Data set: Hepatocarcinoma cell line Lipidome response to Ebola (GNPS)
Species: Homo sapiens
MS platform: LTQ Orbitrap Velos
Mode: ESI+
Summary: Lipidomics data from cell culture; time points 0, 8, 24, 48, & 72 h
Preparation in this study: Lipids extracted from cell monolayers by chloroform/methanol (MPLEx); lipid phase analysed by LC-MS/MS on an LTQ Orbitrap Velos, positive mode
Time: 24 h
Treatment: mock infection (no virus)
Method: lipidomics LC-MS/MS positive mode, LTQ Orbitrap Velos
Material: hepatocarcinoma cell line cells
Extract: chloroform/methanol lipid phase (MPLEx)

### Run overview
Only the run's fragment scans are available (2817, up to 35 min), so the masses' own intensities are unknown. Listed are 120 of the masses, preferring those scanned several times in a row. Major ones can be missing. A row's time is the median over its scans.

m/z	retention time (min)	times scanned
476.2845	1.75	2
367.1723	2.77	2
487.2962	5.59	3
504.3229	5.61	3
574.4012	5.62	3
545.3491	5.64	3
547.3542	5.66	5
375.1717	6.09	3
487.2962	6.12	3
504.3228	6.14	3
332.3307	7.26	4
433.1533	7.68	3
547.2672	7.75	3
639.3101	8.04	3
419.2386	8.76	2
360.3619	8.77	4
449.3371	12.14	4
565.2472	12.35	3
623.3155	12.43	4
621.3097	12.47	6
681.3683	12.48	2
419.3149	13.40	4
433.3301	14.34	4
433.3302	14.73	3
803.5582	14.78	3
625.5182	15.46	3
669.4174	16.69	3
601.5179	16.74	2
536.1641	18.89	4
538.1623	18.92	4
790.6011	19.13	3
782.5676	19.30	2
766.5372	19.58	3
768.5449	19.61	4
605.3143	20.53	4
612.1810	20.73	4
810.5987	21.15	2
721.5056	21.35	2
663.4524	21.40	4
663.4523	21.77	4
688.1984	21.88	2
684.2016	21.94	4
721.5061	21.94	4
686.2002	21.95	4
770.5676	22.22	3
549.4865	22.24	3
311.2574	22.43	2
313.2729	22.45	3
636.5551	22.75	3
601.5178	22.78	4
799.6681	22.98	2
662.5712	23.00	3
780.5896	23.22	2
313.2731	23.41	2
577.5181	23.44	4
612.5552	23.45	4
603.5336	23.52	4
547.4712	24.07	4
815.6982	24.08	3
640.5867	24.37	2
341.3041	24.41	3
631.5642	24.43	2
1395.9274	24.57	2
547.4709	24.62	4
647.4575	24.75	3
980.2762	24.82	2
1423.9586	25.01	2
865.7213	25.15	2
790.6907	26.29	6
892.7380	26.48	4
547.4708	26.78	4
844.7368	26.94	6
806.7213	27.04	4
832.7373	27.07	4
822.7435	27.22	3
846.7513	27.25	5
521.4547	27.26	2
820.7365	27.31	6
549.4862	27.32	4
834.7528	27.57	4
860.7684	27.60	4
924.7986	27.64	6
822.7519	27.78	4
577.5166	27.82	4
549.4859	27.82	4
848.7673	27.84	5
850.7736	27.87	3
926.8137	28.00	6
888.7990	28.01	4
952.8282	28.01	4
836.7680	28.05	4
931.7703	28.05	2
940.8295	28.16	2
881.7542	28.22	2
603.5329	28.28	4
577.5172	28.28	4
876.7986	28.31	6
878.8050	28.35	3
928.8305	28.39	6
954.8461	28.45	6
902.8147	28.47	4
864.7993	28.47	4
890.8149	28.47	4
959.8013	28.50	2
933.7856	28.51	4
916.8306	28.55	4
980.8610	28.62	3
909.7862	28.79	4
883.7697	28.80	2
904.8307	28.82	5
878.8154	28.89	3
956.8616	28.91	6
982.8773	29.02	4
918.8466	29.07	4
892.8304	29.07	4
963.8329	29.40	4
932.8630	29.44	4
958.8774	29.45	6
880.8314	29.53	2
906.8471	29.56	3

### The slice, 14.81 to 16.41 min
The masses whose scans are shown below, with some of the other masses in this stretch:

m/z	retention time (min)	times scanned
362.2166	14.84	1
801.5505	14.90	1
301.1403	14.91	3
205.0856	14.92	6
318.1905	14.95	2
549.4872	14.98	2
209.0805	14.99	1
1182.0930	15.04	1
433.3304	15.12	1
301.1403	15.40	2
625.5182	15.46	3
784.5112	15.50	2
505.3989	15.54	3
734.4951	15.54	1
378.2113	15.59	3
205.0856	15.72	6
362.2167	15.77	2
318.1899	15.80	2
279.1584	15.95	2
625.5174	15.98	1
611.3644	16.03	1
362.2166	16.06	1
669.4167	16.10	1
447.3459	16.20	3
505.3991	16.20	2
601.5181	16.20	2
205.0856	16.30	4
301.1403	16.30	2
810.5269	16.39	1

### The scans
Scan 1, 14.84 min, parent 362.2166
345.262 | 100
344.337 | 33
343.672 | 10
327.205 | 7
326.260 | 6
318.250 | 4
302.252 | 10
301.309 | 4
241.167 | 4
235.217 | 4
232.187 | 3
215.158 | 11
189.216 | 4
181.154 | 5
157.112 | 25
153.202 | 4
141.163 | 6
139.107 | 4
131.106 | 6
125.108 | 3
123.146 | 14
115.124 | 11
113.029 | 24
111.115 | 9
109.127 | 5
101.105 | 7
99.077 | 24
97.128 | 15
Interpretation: The ion is C17H32NO7+. A better scan would help confirm this. Some main peaks are unassigned, so the spectrum may be mixed.

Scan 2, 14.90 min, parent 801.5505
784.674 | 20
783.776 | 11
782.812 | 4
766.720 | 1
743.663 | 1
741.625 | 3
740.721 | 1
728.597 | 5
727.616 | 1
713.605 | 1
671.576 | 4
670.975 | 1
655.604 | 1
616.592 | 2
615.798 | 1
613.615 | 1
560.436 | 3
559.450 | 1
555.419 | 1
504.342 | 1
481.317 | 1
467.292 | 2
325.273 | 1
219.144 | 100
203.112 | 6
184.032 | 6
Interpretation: Ion formula probably C48H73N4O6+. This ion alone may not settle the call. Confidence 0.62.
Peaks: 219.144 C8H19N4O3+

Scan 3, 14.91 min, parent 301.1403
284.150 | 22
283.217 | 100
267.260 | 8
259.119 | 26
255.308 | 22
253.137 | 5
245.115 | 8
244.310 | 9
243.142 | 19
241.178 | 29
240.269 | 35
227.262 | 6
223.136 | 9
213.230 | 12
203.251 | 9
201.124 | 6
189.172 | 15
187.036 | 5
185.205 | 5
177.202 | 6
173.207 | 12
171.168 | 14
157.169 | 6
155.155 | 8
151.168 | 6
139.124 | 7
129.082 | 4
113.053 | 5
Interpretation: The ion is C16H22NaO4+. This ion alone may not settle the call. Some main peaks are unassigned, so the spectrum may be mixed.

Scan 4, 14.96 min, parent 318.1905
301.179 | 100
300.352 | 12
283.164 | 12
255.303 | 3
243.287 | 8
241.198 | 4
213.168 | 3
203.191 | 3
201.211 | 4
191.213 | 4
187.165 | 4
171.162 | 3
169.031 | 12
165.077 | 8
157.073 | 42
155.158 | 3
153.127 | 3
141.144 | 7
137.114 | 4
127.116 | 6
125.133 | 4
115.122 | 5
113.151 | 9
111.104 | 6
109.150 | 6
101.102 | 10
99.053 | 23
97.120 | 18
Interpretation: The ion is C15H28NO6+. A better scan would help confirm this. Some main peaks are unassigned, so the spectrum may be mixed.

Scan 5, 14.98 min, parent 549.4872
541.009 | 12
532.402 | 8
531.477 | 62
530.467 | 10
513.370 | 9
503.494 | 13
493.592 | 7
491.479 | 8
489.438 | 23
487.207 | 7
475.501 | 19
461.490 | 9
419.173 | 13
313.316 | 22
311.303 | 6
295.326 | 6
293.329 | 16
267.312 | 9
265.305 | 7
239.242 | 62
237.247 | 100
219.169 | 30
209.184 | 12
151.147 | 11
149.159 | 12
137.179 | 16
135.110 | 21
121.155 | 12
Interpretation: Ion formula probably C35H65O4+. Some main peaks are unassigned, so the spectrum may be mixed.

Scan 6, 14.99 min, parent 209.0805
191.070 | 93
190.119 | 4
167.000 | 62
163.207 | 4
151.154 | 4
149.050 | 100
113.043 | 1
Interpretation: The ion is C11H13O4+. A better scan would help confirm this. Some main peaks are unassigned, so the spectrum may be mixed.

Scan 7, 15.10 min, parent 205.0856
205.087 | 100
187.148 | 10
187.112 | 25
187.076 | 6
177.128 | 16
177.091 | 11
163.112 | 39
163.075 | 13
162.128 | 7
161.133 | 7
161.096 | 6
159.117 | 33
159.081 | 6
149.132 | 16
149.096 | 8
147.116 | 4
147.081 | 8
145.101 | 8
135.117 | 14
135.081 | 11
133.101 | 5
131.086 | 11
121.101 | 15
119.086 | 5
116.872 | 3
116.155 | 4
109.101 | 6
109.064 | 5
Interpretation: Ion formula probably C12H13O3+. A better scan would help confirm this.

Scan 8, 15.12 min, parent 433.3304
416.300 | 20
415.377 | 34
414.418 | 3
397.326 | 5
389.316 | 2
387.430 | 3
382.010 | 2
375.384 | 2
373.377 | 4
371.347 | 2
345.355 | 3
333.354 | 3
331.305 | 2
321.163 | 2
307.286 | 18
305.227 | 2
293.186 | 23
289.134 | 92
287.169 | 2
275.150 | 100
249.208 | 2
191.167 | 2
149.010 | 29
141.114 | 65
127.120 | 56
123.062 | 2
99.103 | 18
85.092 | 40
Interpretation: Ion formula probably C27H45O4+. A better scan would help confirm this. Some main peaks are unassigned, so the spectrum may be mixed.

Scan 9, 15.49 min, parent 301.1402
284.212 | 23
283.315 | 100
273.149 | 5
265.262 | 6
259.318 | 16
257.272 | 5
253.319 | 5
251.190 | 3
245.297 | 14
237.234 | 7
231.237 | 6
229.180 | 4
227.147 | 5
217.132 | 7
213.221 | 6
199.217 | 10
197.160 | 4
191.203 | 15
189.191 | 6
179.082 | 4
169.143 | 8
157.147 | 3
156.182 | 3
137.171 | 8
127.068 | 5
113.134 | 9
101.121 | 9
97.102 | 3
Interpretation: The ion is C16H22NaO4+. This ion alone may not settle the call. Some main peaks are unassigned, so the spectrum may be mixed.

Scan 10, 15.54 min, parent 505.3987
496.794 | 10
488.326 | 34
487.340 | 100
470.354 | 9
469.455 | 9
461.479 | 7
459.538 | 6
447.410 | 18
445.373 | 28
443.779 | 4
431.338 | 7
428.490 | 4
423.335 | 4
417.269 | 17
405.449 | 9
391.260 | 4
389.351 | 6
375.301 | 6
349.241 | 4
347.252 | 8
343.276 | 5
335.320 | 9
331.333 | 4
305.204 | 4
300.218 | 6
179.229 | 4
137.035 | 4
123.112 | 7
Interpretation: Ion formula probably C30H53N2O4+. A better scan would help confirm this. Some main peaks are unassigned, so the spectrum may be mixed.

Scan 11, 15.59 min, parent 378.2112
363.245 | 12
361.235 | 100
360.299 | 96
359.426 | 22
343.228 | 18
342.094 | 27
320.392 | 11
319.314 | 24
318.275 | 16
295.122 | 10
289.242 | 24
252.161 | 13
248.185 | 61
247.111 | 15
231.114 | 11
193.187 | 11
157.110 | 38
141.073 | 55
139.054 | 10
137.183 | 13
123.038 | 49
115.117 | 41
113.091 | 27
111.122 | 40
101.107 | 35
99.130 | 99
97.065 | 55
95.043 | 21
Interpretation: Fragments with one fitting formula: 101.107 C5H13N2+, 97.065 C6H9O+.

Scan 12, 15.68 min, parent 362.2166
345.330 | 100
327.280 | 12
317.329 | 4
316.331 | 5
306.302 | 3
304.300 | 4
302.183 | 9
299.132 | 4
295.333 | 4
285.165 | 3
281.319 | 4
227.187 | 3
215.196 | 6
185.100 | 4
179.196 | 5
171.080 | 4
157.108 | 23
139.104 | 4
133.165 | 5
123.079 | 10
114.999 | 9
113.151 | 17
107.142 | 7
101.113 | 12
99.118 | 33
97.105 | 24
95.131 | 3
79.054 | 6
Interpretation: The ion is C17H32NO7+. A better scan would help confirm this. Some main peaks are unassigned, so the spectrum may be mixed.

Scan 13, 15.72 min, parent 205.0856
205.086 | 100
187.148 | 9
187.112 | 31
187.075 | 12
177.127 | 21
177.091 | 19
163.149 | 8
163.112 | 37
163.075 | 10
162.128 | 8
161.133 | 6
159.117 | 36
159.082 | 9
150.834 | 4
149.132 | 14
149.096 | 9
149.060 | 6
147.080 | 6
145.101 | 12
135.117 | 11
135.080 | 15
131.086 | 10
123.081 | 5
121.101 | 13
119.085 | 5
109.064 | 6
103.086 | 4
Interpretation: Ion formula probably C12H13O3+. A better scan would help confirm this.

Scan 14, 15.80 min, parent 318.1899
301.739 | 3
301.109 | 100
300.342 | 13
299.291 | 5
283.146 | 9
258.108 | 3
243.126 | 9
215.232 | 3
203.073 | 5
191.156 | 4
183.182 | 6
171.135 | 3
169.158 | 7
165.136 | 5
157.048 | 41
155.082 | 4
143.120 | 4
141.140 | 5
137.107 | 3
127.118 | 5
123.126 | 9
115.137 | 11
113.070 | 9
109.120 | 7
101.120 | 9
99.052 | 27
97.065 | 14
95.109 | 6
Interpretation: The ion is C15H28NO6+. A better scan would help confirm this. Some main peaks are unassigned, so the spectrum may be mixed.

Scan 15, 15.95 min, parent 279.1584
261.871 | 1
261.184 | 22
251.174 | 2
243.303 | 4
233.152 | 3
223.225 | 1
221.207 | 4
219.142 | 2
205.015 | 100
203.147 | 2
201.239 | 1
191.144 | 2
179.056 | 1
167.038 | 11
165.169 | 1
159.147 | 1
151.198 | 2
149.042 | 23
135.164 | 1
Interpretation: The ion is C16H23O4+. A better scan would help confirm this. Some main peaks are unassigned, so the spectrum may be mixed.

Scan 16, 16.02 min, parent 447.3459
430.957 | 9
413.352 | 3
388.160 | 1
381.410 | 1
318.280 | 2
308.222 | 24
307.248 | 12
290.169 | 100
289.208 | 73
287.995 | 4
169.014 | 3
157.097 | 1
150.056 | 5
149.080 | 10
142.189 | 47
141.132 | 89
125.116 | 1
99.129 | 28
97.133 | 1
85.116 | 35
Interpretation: Ion formula probably C28H47O4+. A better scan would help confirm this. Some main peaks are unassigned, so the spectrum may be mixed.

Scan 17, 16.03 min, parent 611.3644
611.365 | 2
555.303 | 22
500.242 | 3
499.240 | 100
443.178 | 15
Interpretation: Ion formula probably C40H52O3P+. Confidence 0.66. Likely class: Benzene and substituted derivatives.
Possible structures for C40H51O3P [M+H]+ (probability): CC(C)(C)c1ccc(OP(Oc2ccc(-c3ccccc3)cc2)Oc2ccc(C(C)(C)C)cc2C(C)(C)C)c(C(C)(C)C)c1 (in silico): 0.10; none of these: 0.90
Peaks: 443.178 C28H28O3P+; 499.240 C32H36O3P+; 555.303 C36H44O3P+; 611.365 precursor

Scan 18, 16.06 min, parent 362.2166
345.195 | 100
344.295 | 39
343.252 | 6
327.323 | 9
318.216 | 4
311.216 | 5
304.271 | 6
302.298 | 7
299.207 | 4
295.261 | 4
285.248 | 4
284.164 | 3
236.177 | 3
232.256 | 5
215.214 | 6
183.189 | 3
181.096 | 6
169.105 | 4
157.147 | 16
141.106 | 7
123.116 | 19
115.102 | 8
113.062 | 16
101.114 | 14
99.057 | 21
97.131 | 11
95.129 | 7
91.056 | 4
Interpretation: The ion is C17H32NO7+. A better scan would help confirm this.

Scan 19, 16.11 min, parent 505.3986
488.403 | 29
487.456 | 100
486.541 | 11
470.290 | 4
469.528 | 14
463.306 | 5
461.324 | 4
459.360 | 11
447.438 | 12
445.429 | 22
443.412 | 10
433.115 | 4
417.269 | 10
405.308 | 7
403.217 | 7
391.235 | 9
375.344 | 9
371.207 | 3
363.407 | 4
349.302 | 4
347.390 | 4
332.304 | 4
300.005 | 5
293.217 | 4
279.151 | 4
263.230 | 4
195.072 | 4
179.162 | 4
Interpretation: Ion formula probably C30H53N2O4+. A better scan would help confirm this. Some main peaks are unassigned, so the spectrum may be mixed.

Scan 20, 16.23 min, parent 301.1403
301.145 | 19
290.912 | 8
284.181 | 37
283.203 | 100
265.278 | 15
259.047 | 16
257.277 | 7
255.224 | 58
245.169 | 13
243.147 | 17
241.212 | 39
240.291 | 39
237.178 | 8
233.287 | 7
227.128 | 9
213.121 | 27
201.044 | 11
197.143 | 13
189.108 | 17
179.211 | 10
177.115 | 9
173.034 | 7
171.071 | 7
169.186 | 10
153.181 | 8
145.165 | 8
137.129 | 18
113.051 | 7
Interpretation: The ion is C16H22NaO4+. This ion alone may not settle the call. Some main peaks are unassigned, so the spectrum may be mixed.

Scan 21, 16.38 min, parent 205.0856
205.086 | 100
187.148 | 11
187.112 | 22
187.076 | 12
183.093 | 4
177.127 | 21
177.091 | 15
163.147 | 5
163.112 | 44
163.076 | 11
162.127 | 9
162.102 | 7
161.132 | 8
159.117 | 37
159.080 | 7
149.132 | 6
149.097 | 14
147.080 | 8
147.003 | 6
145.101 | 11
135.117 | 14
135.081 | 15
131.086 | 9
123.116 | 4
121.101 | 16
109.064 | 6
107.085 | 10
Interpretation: Ion formula probably C12H13O3+. May be an in-source fragment.

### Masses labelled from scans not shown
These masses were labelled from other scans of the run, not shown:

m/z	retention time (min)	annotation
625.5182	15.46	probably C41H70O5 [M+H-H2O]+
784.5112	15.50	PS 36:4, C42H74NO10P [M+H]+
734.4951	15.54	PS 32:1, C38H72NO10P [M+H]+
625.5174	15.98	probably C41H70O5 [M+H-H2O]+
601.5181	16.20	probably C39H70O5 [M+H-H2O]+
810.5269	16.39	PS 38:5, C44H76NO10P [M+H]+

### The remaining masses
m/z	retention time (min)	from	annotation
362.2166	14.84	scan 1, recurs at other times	probably C17H32NO7+ (the spectrum may be mixed) (perhaps background, or a peak's tail)
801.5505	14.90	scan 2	tentatively C48H73N4O6+
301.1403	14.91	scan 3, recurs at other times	probably C16H22NaO4+ (the spectrum may be mixed) (perhaps background, or a peak's tail)
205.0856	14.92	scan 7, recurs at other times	tentatively C12H13O3+ (perhaps background, or a peak's tail)
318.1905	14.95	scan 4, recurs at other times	probably C15H28NO6+ (the spectrum may be mixed) (perhaps background, or a peak's tail)
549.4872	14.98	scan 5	tentatively C35H65O4+ (the spectrum may be mixed)
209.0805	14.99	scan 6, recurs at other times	probably C11H13O4+ (the spectrum may be mixed) (perhaps background, or a peak's tail)
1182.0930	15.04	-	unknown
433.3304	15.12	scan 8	tentatively C27H45O4+ (the spectrum may be mixed)
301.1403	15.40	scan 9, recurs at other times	probably C16H22NaO4+ (the spectrum may be mixed) (perhaps background, or a peak's tail)
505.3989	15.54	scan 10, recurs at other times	tentatively C30H53N2O4+ (the spectrum may be mixed) (perhaps background, or a peak's tail)
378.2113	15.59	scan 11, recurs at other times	unknown (perhaps background, or a peak's tail)
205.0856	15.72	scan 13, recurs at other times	tentatively C12H13O3+ (perhaps background, or a peak's tail)
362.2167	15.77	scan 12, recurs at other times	probably C17H32NO7+ (the spectrum may be mixed) (perhaps background, or a peak's tail)
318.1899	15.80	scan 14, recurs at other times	probably C15H28NO6+ (the spectrum may be mixed) (perhaps background, or a peak's tail)
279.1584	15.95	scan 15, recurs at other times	probably C16H23O4+ (the spectrum may be mixed) (perhaps background, or a peak's tail)
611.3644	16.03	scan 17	tentatively C40H52O3P+
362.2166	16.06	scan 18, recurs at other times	probably C17H32NO7+ (perhaps background, or a peak's tail)
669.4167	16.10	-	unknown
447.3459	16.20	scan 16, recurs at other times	tentatively C28H47O4+ (the spectrum may be mixed) (perhaps background, or a peak's tail)
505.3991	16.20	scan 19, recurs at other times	tentatively C30H53N2O4+ (the spectrum may be mixed) (perhaps background, or a peak's tail)
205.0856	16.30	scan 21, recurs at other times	tentatively C12H13O3+ (perhaps background, or a peak's tail)
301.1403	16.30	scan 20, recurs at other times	probably C16H22NaO4+ (the spectrum may be mixed) (perhaps background, or a peak's tail)